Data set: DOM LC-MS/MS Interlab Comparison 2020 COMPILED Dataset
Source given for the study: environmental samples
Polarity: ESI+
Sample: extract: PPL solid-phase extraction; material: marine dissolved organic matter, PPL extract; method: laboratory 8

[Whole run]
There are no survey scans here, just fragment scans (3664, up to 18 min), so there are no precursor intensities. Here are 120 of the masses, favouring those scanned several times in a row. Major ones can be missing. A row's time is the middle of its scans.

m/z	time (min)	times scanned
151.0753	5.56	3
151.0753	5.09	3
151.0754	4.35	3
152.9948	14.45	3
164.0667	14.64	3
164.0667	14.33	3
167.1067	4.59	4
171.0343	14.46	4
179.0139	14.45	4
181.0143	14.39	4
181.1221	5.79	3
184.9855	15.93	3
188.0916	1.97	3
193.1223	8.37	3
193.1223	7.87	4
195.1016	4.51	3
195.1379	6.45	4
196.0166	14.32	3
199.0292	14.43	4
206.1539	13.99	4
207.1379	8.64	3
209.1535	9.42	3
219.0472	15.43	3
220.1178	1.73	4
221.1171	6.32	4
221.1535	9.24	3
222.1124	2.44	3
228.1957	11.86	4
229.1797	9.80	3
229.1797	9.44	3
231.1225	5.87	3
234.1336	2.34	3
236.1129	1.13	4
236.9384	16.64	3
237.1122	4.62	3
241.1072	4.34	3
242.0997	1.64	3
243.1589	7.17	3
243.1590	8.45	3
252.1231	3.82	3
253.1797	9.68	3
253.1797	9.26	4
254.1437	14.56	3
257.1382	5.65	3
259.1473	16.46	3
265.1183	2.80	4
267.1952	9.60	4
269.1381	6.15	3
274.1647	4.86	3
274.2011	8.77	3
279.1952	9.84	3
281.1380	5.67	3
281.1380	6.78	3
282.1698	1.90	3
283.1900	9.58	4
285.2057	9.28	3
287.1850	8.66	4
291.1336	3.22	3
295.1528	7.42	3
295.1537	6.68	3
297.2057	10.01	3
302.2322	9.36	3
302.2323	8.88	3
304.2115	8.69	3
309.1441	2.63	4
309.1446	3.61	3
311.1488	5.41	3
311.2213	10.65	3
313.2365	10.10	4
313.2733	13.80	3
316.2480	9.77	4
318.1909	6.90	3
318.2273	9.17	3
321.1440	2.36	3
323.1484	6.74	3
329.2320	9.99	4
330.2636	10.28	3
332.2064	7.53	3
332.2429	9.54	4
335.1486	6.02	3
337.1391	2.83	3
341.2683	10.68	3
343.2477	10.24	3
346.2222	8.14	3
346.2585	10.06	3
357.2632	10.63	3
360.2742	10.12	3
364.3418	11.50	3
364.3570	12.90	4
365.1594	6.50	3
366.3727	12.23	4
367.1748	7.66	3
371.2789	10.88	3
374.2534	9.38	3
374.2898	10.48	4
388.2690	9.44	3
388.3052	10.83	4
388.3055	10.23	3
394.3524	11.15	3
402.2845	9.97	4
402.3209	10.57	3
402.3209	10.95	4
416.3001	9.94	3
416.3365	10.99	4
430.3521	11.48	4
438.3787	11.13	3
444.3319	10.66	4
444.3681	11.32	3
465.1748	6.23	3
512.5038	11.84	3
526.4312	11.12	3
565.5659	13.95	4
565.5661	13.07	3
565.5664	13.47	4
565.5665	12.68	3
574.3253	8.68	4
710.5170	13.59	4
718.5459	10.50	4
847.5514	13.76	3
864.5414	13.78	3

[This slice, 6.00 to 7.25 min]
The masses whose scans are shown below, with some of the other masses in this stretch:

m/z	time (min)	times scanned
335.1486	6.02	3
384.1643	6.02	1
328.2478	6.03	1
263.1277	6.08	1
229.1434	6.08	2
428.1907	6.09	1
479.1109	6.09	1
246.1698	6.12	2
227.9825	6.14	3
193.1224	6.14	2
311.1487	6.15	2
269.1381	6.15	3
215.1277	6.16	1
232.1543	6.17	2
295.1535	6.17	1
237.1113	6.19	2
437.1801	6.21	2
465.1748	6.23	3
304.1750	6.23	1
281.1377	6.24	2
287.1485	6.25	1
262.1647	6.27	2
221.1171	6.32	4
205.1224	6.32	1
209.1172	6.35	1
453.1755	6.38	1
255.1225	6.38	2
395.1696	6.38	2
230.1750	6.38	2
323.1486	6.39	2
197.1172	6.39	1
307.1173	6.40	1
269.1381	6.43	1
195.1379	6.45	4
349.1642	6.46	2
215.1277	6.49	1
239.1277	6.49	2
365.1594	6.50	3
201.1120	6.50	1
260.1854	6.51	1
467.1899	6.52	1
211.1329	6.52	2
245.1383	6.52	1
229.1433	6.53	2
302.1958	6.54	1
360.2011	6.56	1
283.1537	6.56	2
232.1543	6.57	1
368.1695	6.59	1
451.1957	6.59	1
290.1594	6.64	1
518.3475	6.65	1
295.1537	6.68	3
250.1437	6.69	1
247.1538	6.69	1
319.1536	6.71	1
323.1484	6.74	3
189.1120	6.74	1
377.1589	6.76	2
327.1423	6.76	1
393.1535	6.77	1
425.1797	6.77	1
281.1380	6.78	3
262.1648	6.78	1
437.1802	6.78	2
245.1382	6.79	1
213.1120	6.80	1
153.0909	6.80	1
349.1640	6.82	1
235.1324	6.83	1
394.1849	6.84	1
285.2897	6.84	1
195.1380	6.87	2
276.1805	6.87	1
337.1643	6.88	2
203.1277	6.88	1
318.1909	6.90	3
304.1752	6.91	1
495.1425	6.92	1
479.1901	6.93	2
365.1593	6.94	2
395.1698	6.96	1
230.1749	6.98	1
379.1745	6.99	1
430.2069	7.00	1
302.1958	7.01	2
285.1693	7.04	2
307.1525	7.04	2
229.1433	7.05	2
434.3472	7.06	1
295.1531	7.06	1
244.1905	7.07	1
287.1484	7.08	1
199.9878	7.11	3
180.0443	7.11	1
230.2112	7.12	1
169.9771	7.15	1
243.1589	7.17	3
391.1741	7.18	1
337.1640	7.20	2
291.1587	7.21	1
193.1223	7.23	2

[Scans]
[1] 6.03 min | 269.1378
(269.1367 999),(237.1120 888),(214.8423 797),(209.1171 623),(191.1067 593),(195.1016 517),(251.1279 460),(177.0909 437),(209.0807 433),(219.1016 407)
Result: Neutral losses: H2O to 251.1279, CH4O to 237.1120, C2H4O2 to 209.1171.

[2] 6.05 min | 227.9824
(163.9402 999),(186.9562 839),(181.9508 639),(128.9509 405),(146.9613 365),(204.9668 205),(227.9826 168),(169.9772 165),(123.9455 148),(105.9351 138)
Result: Reads as inorganic or metal-containing ion. (p = 0.80)

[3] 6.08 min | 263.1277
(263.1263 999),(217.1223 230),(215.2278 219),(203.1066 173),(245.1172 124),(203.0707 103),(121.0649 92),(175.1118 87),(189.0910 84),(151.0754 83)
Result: Neutral losses: H2O to 245.1172, CH2O2 to 217.1223, C2H4O2 to 203.1066. By mass alone: 121.0649 C8H9O+.

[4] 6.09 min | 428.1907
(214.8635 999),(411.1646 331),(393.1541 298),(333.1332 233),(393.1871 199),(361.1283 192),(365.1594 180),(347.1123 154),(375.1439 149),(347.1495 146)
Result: Likely formula C20H26O9 ([M+NH4]+, ion C20H30NO9+). (p = 0.93).
Peak assignments: m/z 411.1646 C20H27O9+; m/z 393.1541 C20H25O8+; m/z 375.1439 C20H23O7+; m/z 365.1594 C19H25O7+; m/z 361.1283 C19H21O7+; m/z 347.1495 C19H23O6+; m/z 347.1123 C18H19O7+; m/z 333.1332 C18H21O6+

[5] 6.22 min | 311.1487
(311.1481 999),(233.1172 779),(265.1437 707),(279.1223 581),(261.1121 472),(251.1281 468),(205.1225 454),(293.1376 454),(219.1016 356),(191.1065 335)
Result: Likely formula C16H22O6 ([M+H]+, ion C16H23O6+). (p = 0.96).
Peak assignments: m/z 311.1481 precursor; m/z 265.1437 C15H21O4+; m/z 261.1121 C15H17O4+; m/z 251.1281 C14H19O4+; m/z 233.1172 C14H17O3+; m/z 219.1016 C13H15O3+; m/z 205.1225 C13H17O2+; m/z 191.1065 C12H15O2+

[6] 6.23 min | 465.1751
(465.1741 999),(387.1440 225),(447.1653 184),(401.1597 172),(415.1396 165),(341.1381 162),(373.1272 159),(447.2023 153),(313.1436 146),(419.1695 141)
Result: Likely formula C23H28O10 ([M+H]+, ion C23H29O10+). (p = 0.89).
Peak assignments: m/z 465.1741 precursor; m/z 447.1653 C23H27O9+; m/z 415.1396 C22H23O8+; m/z 401.1597 C22H25O7+; m/z 387.1440 C21H23O7+; m/z 341.1381 C20H21O5+; m/z 313.1436 C19H21O4+

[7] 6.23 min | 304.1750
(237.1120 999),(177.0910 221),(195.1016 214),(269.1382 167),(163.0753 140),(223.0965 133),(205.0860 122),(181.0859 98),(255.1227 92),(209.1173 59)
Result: Composition C14H26NO6+; not identified further. (p = 1.00).
Peak assignments: m/z 269.1382 C14H21O5+; m/z 255.1227 C13H19O5+; m/z 237.1120 C13H17O4+; m/z 223.0965 C12H15O4+; m/z 209.1173 C12H17O3+; m/z 205.0860 C12H13O3+; m/z 195.1016 C11H15O3+; m/z 177.0910 C11H13O2+; m/z 163.0753 C10H11O2+

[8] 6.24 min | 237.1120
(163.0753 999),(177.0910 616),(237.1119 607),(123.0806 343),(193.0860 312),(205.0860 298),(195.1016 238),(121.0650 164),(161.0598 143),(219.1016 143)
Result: Composition C13H17O4+; not identified further. (p = 1.00).
Peak assignments: m/z 237.1119 precursor; m/z 219.1016 C13H15O3+; m/z 205.0860 C12H13O3+; m/z 195.1016 C11H15O3+; m/z 193.0860 C11H13O3+; m/z 177.0910 C11H13O2+; m/z 163.0753 C10H11O2+; m/z 161.0598 C10H9O2+; m/z 123.0806 C8H11O+; m/z 121.0650 C8H9O+

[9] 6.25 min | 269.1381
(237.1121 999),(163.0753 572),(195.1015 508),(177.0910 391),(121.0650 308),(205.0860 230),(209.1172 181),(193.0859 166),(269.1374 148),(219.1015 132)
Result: Composition C14H21O5+; not identified further. (p = 1.00).
Peak assignments: m/z 269.1374 precursor; m/z 237.1121 C13H17O4+; m/z 219.1015 C13H15O3+; m/z 209.1172 C12H17O3+; m/z 205.0860 C12H13O3+; m/z 195.1015 C11H15O3+; m/z 193.0859 C11H13O3+; m/z 177.0910 C11H13O2+; m/z 163.0753 C10H11O2+; m/z 121.0650 C8H9O+

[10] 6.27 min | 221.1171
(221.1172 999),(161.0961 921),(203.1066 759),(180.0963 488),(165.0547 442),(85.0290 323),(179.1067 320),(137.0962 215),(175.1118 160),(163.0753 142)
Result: Composition C13H17O3+; not identified further. (p = 1.00).
Peak assignments: m/z 221.1172 precursor; m/z 203.1066 C13H15O2+; m/z 179.1067 C11H15O2+; m/z 175.1118 C12H15O+; m/z 165.0547 C9H9O3+; m/z 163.0753 C10H11O2+; m/z 161.0961 C11H13O+; m/z 137.0962 C9H13O+; m/z 85.0290 C4H5O2+
Ranked candidates for C13H16O3 [M+H]+: CC(=O)C=CC12OC1(C)C=CC(=O)C2(C)C: 10%; none of these: 90%

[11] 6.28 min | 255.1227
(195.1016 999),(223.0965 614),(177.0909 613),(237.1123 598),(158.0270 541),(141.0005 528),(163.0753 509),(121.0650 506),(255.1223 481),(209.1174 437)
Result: Likely formula C13H18O5 ([M+H]+, ion C13H19O5+). (p = 0.86).
Peak assignments: m/z 255.1223 precursor; m/z 237.1123 C13H17O4+; m/z 223.0965 C12H15O4+; m/z 209.1174 C12H17O3+; m/z 195.1016 C11H15O3+; m/z 177.0909 C11H13O2+; m/z 163.0753 C10H11O2+; m/z 121.0650 C8H9O+

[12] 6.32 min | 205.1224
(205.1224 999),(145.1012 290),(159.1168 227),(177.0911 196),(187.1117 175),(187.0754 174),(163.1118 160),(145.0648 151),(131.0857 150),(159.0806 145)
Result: Composition C13H17O2+; not identified further. (p = 1.00).
Peak assignments: m/z 205.1224 precursor; m/z 187.1117 C13H15O+; m/z 177.0911 C11H13O2+; m/z 163.1118 C11H15O+; m/z 159.1168 C12H15+; m/z 159.0806 C11H11O+; m/z 145.1012 C11H13+; m/z 145.0648 C10H9O+; m/z 131.0857 C10H11+

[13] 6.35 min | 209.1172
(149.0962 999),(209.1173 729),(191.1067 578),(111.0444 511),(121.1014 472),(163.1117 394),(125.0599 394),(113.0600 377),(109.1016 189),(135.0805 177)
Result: Composition C12H17O3+; not identified further. (p = 1.00).
Peak assignments: m/z 209.1173 precursor; m/z 191.1067 C12H15O2+; m/z 163.1117 C11H15O+; m/z 149.0962 C10H13O+; m/z 135.0805 C9H11O+; m/z 125.0599 C7H9O2+; m/z 121.1014 C9H13+; m/z 113.0600 C6H9O2+; m/z 111.0444 C6H7O2+; m/z 109.1016 C8H13+

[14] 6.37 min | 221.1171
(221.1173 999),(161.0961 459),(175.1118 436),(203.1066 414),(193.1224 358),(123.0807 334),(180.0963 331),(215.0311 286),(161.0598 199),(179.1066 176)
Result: Composition C13H17O3+; not identified further. (p = 1.00).
Peak assignments: m/z 221.1173 precursor; m/z 203.1066 C13H15O2+; m/z 193.1224 C12H17O2+; m/z 179.1066 C11H15O2+; m/z 175.1118 C12H15O+; m/z 161.0961 C11H13O+; m/z 161.0598 C10H9O2+; m/z 123.0807 C8H11O+

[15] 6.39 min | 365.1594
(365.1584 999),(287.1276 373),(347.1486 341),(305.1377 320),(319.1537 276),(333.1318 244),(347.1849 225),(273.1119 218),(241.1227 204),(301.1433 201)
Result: Likely formula C19H24O7 ([M+H]+, ion C19H25O7+). (p = 0.93).
Peak assignments: m/z 365.1584 precursor; m/z 301.1433 C18H21O4+; m/z 287.1276 C17H19O4+; m/z 273.1119 C16H17O4+; m/z 241.1227 C16H17O2+

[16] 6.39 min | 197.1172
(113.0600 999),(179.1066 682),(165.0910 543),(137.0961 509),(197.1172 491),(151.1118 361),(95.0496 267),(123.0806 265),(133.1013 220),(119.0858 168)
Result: Composition C11H17O3+; not identified further. (p = 1.00).
Peak assignments: m/z 197.1172 precursor; m/z 179.1066 C11H15O2+; m/z 165.0910 C10H13O2+; m/z 151.1118 C10H15O+; m/z 137.0961 C9H13O+; m/z 133.1013 C10H13+; m/z 123.0806 C8H11O+; m/z 119.0858 C9H11+; m/z 113.0600 C6H9O2+; m/z 95.0496 C6H7O+

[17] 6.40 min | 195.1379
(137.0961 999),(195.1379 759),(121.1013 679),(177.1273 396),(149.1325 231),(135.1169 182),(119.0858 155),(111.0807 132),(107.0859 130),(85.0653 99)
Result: Composition C12H19O2+; not identified further. (p = 1.00).
Peak assignments: m/z 195.1379 precursor; m/z 177.1273 C12H17O+; m/z 149.1325 C11H17+; m/z 137.0961 C9H13O+; m/z 135.1169 C10H15+; m/z 121.1013 C9H13+; m/z 119.0858 C9H11+; m/z 111.0807 C7H11O+; m/z 107.0859 C8H11+; m/z 85.0653 C5H9O+
Ranked candidates for C12H18O2 [M+H]+: 3,4,4-trimethyl-5-(2-oxopropyl)cyclohex-2-en-1-one, CC(=O)CC1CC(=O)C=C(C)C1(C)C: 11%; 7,7-dimethyl-1-(2-oxopropyl)bicyclo[2.2.1]heptan-2-one, CC(=O)CC12CCC(CC1=O)C2(C)C: 7%; none of these: 82%

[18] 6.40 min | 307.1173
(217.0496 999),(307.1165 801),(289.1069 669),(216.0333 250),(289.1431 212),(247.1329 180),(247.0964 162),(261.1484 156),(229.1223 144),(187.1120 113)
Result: Composition C16H19O6+; not identified further. (p = 0.99).
Peak assignments: m/z 307.1165 precursor; m/z 289.1069 C16H17O5+; m/z 247.0964 C14H15O4+; m/z 229.1223 C15H17O2+; m/z 217.0496 C12H9O4+; m/z 187.1120 C13H15O+

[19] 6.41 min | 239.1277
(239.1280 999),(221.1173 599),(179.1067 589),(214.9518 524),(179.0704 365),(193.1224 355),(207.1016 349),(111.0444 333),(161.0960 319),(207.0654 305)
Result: Composition C13H19O4+; not identified further. (p = 1.00).
Peak assignments: m/z 239.1280 precursor; m/z 221.1173 C13H17O3+; m/z 207.1016 C12H15O3+; m/z 193.1224 C12H17O2+; m/z 179.1067 C11H15O2+; m/z 179.0704 C10H11O3+; m/z 161.0960 C11H13O+; m/z 111.0444 C6H7O2+

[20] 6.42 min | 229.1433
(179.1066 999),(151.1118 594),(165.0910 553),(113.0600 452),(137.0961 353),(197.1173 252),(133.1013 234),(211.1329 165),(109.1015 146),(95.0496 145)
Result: Likely formula C12H20O4 ([M+H]+, ion C12H21O4+). (p = 0.96).
Peak assignments: m/z 211.1329 C12H19O3+; m/z 197.1173 C11H17O3+; m/z 179.1066 C11H15O2+; m/z 165.0910 C10H13O2+; m/z 151.1118 C10H15O+; m/z 137.0961 C9H13O+; m/z 133.1013 C10H13+; m/z 113.0600 C6H9O2+; m/z 109.1015 C8H13+; m/z 95.0496 C6H7O+

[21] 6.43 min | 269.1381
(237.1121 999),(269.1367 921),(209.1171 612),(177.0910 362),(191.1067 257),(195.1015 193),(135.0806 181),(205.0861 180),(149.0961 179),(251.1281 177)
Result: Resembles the [M+H]+ spectrum of Methyl jasmonate (CCC=CCC1C(=O)CCC1CC(=O)OC, m/z 225.1485); the precursor differs by +CO2. Likely C14H20O5, observed as [M+H]+. The scaffold is a hypothesis.
Peak assignments: m/z 269.1367 precursor; m/z 251.1281 C14H19O4+; m/z 237.1121 C13H17O4+; m/z 209.1171 C12H17O3+; m/z 195.1015 C11H15O3+; m/z 191.1067 C12H15O2+; m/z 177.0910 C11H13O2+; m/z 149.0961 C10H13O+

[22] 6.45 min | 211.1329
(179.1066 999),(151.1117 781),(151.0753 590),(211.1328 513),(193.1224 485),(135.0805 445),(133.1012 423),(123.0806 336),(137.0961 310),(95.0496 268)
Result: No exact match. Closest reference: Methyl jasmonate, CCC=CCC1C(=O)CCC1CC(=O)OC ([M+H]+ 225.1485), shifted by -14.0157 (-CH2). That gives C12H18O3 ([M+H]+). The scaffold is a hypothesis.
Peak assignments: m/z 211.1328 precursor; m/z 193.1224 C12H17O2+; m/z 179.1066 C11H15O2+; m/z 151.1117 C10H15O+; m/z 151.0753 C9H11O2+; m/z 137.0961 C9H13O+; m/z 135.0805 C9H11O+; m/z 133.1012 C10H13+; m/z 123.0806 C8H11O+; m/z 95.0496 C6H7O+

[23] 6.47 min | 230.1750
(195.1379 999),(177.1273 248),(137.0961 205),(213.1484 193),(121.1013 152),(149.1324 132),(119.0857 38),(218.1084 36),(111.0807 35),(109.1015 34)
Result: Likely formula C12H20O3 ([M+NH4]+, ion C12H24NO3+). (p = 0.97). Class: Lactones.
Peak assignments: m/z 213.1484 C12H21O3+; m/z 195.1379 C12H19O2+; m/z 177.1273 C12H17O+; m/z 149.1324 C11H17+; m/z 137.0961 C9H13O+; m/z 121.1013 C9H13+

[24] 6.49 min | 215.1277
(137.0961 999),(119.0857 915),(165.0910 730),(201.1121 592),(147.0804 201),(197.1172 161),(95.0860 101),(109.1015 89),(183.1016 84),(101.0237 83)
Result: Composition C11H19O4+; not identified further. (p = 1.00).
Peak assignments: m/z 201.1121 C10H17O4+; m/z 197.1172 C11H17O3+; m/z 183.1016 C10H15O3+; m/z 165.0910 C10H13O2+; m/z 147.0804 C10H11O+; m/z 137.0961 C9H13O+; m/z 119.0857 C9H11+; m/z 109.1015 C8H13+; m/z 101.0237 C4H5O3+; m/z 95.0860 C7H11+

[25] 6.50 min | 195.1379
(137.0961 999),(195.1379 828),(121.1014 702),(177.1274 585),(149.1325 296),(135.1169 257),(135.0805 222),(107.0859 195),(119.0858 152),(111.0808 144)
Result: Appears at about the same time as scan 23, and together they fit one molecule, C12H20O3, as [M+NH4]+ there and [M+H-H2O]+ here. So this ion is probably C12H19O2+.
Peak assignments: m/z 195.1379 precursor; m/z 177.1274 C12H17O+; m/z 149.1325 C11H17+; m/z 137.0961 C9H13O+; m/z 135.1169 C10H15+; m/z 135.0805 C9H11O+; m/z 121.1014 C9H13+; m/z 119.0858 C9H11+; m/z 111.0808 C7H11O+; m/z 107.0859 C8H11+

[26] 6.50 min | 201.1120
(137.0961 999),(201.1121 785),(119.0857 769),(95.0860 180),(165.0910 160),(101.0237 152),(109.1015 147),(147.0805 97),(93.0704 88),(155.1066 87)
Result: Composition C10H17O4+; not identified further. (p = 1.00).
Peak assignments: m/z 201.1121 precursor; m/z 165.0910 C10H13O2+; m/z 155.1066 C9H15O2+; m/z 147.0805 C10H11O+; m/z 137.0961 C9H13O+; m/z 119.0857 C9H11+; m/z 109.1015 C8H13+; m/z 101.0237 C4H5O3+; m/z 95.0860 C7H11+; m/z 93.0704 C7H9+

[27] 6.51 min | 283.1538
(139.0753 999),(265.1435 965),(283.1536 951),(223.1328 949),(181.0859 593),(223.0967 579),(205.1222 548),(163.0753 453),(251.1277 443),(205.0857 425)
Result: Likely formula C15H22O5 ([M+H]+, ion C15H23O5+). (p = 0.77).
Peak assignments: m/z 283.1536 precursor; m/z 265.1435 C15H21O4+; m/z 251.1277 C14H19O4+; m/z 223.1328 C13H19O3+; m/z 223.0967 C12H15O4+; m/z 205.1222 C13H17O2+; m/z 205.0857 C12H13O3+; m/z 181.0859 C10H13O3+; m/z 163.0753 C10H11O2+; m/z 139.0753 C8H11O2+

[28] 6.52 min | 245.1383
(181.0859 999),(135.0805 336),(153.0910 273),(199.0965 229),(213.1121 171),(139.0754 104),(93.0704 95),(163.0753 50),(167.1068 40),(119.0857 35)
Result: Likely formula C12H20O5 ([M+H]+, ion C12H21O5+). (p = 0.98).
Peak assignments: m/z 213.1121 C11H17O4+; m/z 199.0965 C10H15O4+; m/z 181.0859 C10H13O3+; m/z 167.1068 C10H15O2+; m/z 163.0753 C10H11O2+; m/z 153.0910 C9H13O2+; m/z 139.0754 C8H11O2+; m/z 135.0805 C9H11O+; m/z 93.0704 C7H9+

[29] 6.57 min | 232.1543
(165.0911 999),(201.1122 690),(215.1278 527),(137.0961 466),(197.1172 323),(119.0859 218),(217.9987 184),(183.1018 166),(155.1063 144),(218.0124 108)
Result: Composition C11H22NO4+; not identified further. (p = 1.00).
Peak assignments: m/z 215.1278 C11H19O4+; m/z 201.1122 C10H17O4+; m/z 197.1172 C11H17O3+; m/z 183.1018 C10H15O3+; m/z 165.0911 C10H13O2+; m/z 155.1063 C9H15O2+; m/z 137.0961 C9H13O+; m/z 119.0859 C9H11+

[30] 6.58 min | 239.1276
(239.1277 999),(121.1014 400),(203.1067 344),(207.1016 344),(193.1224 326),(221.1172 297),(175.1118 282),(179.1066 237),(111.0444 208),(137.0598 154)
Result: Composition C13H19O4+; not identified further. (p = 0.99).
Peak assignments: m/z 239.1277 precursor; m/z 221.1172 C13H17O3+; m/z 207.1016 C12H15O3+; m/z 203.1067 C13H15O2+; m/z 193.1224 C12H17O2+; m/z 179.1066 C11H15O2+; m/z 175.1118 C12H15O+; m/z 137.0598 C8H9O2+; m/z 121.1014 C9H13+; m/z 111.0444 C6H7O2+

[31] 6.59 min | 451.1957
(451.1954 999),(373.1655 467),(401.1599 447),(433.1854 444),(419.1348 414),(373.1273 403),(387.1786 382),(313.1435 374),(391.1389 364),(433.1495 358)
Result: Composition C23H31O9+; not identified further. (p = 0.98).
Peak assignments: m/z 451.1954 precursor; m/z 433.1854 C23H29O8+; m/z 401.1599 C22H25O7+; m/z 391.1389 C20H23O8+; m/z 373.1655 C21H25O6+; m/z 313.1435 C19H21O4+

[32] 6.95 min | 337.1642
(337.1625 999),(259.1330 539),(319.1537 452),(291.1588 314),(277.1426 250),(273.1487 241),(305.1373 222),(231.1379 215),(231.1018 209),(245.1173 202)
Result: Neutral losses: H2O to 319.1537, CH2O2 to 291.1588, CH2O2 + H2O to 273.1487.

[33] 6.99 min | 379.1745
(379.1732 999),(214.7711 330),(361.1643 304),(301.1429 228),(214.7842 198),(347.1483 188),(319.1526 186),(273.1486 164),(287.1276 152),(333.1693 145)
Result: Neutral losses: H2O to 361.1643, CH4O to 347.1483, CH2O2 to 333.1693.

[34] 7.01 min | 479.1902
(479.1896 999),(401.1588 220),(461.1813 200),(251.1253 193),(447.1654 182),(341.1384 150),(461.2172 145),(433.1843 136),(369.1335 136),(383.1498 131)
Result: Likely formula C24H30O10 ([M+H]+, ion C24H31O10+). This scan alone may not settle the call. (p = 0.73).
Peak assignments: m/z 479.1896 precursor; m/z 461.1813 C24H29O9+; m/z 447.1654 C23H27O9+; m/z 383.1498 C22H23O6+; m/z 369.1335 C21H21O6+; m/z 341.1384 C20H21O5+

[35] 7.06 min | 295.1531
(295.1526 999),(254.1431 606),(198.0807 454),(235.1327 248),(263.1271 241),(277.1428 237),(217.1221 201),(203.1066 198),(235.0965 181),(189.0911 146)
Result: Neutral losses: H2O to 277.1428, CH4O to 263.1271, C2H4O2 to 235.1327.

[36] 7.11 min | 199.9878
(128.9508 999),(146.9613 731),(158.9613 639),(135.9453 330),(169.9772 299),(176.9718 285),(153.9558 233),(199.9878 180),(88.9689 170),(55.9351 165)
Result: Reads as inorganic or metal-containing ion. (p = 0.80)

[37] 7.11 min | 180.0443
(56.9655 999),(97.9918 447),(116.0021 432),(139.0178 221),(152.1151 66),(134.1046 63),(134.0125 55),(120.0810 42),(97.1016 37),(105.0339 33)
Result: Likely calcium adduct ion: CaC6H10N3O+. (p = 0.90)

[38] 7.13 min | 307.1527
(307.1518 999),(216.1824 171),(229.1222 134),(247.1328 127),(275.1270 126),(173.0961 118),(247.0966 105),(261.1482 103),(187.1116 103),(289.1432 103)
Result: Neutral losses: H2O to 289.1432, CH4O to 275.1270, CH2O2 to 261.1482, C2H4O2 to 247.1328. By mass alone: 173.0961 C12H13O+.

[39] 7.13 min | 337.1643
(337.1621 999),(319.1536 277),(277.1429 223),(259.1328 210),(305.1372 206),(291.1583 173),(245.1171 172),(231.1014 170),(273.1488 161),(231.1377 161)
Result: Neutral losses: H2O to 319.1536, C2H4O2 to 277.1429, CH2O2 + H2O to 273.1488.

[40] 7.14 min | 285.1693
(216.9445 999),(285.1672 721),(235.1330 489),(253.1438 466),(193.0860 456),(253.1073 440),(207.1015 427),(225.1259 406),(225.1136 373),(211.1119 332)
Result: Likely formula C15H24O5 ([M+H]+, ion C15H25O5+).

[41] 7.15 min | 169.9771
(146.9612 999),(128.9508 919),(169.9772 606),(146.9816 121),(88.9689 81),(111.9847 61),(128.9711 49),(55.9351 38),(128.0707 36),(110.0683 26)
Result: Reads as inorganic or metal-containing ion. (p = 0.80)

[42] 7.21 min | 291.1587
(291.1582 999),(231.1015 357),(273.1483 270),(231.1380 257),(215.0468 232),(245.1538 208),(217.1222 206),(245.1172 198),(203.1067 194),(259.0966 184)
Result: Composition C17H23O4+; not identified further. (p = 1.00).
Peak assignments: m/z 291.1582 precursor; m/z 273.1483 C17H21O3+; m/z 245.1538 C16H21O2+; m/z 245.1172 C15H17O3+; m/z 231.1380 C15H19O2+; m/z 231.1015 C14H15O3+; m/z 217.1222 C14H17O2+; m/z 203.1067 C13H15O2+

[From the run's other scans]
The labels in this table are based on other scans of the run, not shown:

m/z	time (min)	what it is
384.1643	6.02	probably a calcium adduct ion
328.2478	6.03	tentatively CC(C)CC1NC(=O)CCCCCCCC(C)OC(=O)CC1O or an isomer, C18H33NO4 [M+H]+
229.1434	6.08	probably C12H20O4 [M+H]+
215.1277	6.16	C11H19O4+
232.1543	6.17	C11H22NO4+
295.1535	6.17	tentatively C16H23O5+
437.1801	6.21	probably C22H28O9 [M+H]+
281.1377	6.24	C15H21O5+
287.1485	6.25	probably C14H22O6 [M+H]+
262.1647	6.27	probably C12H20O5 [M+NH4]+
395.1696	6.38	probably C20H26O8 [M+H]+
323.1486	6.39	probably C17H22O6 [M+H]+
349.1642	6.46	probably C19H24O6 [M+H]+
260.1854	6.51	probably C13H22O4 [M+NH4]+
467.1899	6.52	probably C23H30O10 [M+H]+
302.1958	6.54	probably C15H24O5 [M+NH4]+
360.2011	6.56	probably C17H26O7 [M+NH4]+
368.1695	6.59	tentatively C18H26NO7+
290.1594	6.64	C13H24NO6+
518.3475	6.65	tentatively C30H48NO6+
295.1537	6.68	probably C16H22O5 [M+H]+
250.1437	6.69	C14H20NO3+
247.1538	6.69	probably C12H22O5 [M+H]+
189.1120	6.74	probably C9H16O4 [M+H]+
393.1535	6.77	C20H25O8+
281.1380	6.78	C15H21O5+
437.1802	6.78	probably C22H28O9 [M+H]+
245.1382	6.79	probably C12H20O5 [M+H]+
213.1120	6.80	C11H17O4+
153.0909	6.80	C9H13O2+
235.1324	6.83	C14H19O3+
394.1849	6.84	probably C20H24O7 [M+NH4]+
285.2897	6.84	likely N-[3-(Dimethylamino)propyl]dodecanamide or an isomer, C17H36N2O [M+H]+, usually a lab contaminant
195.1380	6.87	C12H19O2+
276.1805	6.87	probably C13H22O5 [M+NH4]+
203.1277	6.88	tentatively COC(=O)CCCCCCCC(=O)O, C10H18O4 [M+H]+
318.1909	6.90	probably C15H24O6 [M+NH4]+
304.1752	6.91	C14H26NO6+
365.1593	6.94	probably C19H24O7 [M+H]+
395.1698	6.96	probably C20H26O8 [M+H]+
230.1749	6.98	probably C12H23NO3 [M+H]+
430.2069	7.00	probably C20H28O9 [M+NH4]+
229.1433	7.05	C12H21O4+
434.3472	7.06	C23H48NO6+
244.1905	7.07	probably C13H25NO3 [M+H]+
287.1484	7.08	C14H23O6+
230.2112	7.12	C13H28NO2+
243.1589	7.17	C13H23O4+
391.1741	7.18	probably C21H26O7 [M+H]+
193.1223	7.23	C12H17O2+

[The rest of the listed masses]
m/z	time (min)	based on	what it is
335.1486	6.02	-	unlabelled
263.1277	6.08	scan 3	unlabelled
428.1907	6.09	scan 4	probably C20H26O9 [M+NH4]+
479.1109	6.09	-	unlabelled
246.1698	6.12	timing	probably [M+NH4]+ of the molecule that gives 229.1434 (C12H20O4)
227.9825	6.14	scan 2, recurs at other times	probably an inorganic or metal-containing ion (perhaps background, or a peak's tail)
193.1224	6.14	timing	probably [M+H-2H2O]+ of the molecule that gives 229.1434 (C12H20O4)
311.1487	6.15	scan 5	probably C16H22O6 [M+H]+
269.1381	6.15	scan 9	C14H21O5+
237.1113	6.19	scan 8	C13H17O4+
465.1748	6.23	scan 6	probably C23H28O10 [M+H]+
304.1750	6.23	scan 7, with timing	probably [M+NH4]+ of the molecule that gives 287.1485 (C14H22O6)
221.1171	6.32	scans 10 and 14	C13H17O3+
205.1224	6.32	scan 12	C13H17O2+
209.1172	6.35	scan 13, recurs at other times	C12H17O3+ (perhaps background, or a peak's tail)
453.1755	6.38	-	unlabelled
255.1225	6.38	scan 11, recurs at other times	probably C13H18O5 [M+H]+ (perhaps background, or a peak's tail)
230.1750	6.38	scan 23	probably C12H20O3 [M+NH4]+
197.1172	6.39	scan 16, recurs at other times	C11H17O3+ (perhaps background, or a peak's tail)
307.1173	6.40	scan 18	C16H19O6+
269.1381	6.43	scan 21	probably C14H20O5 [M+H]+
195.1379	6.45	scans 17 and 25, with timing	probably [M+H-H2O]+ of the molecule that gives 230.1750 (C12H20O3)
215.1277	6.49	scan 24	C11H19O4+
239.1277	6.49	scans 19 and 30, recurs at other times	C13H19O4+ (perhaps background, or a peak's tail)
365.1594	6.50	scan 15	probably C19H24O7 [M+H]+
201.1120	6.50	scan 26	C10H17O4+
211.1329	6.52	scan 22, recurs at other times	probably C12H18O3 [M+H]+ (perhaps background, or a peak's tail)
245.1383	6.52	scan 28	probably C12H20O5 [M+H]+
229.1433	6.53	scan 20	probably C12H20O4 [M+H]+
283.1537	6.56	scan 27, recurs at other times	probably C15H22O5 [M+H]+ (perhaps background, or a peak's tail)
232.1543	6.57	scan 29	C11H22NO4+
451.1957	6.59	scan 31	C23H31O9+
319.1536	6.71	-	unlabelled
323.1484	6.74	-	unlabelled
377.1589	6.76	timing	probably [M+H]+ of the molecule that gives 394.1849 (C20H24O7)
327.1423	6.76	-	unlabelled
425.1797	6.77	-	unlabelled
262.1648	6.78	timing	probably [M+NH4]+ of the molecule that gives 245.1382 (C12H20O5)
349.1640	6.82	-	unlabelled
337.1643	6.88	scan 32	unlabelled
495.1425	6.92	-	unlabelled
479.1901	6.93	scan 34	probably C24H30O10 [M+H]+
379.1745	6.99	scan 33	unlabelled
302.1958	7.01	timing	probably [M+NH4]+ of the molecule that gives 285.1693 (C15H24O5)
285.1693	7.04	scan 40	probably C15H24O5 [M+H]+
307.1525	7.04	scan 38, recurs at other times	unlabelled (perhaps background, or a peak's tail)
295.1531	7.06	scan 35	unlabelled
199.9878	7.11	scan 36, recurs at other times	probably an inorganic or metal-containing ion (perhaps background, or a peak's tail)
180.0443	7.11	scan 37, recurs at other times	probably a calcium adduct ion (perhaps background, or a peak's tail)
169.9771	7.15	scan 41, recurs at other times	probably an inorganic or metal-containing ion (perhaps background, or a peak's tail)
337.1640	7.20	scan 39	unlabelled
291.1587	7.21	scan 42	C17H23O4+

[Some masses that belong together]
- At 6.08 min, 3 masses probably come from one molecule, C12H20O4: 229.1434 [M+H]+, 246.1698 [M+NH4]+ and 193.1224 [M+H-2H2O]+.
- At 6.25 min, 2 masses probably come from one molecule, C14H22O6: 287.1485 [M+H]+ and 304.1750 [M+NH4]+.
- At 6.38 min, 2 masses probably come from one molecule, C12H20O3: 230.1750 [M+NH4]+ and 195.1379 [M+H-H2O]+.
- At 6.79 min, 2 masses probably come from one molecule, C12H20O5: 245.1382 [M+H]+ and 262.1648 [M+NH4]+.
- At 6.84 min, 2 masses probably come from one molecule, C20H24O7: 394.1849 [M+NH4]+ and 377.1589 [M+H]+.
- At 7.04 min, 2 masses probably come from one molecule, C15H24O5: 285.1693 [M+H]+ and 302.1958 [M+NH4]+.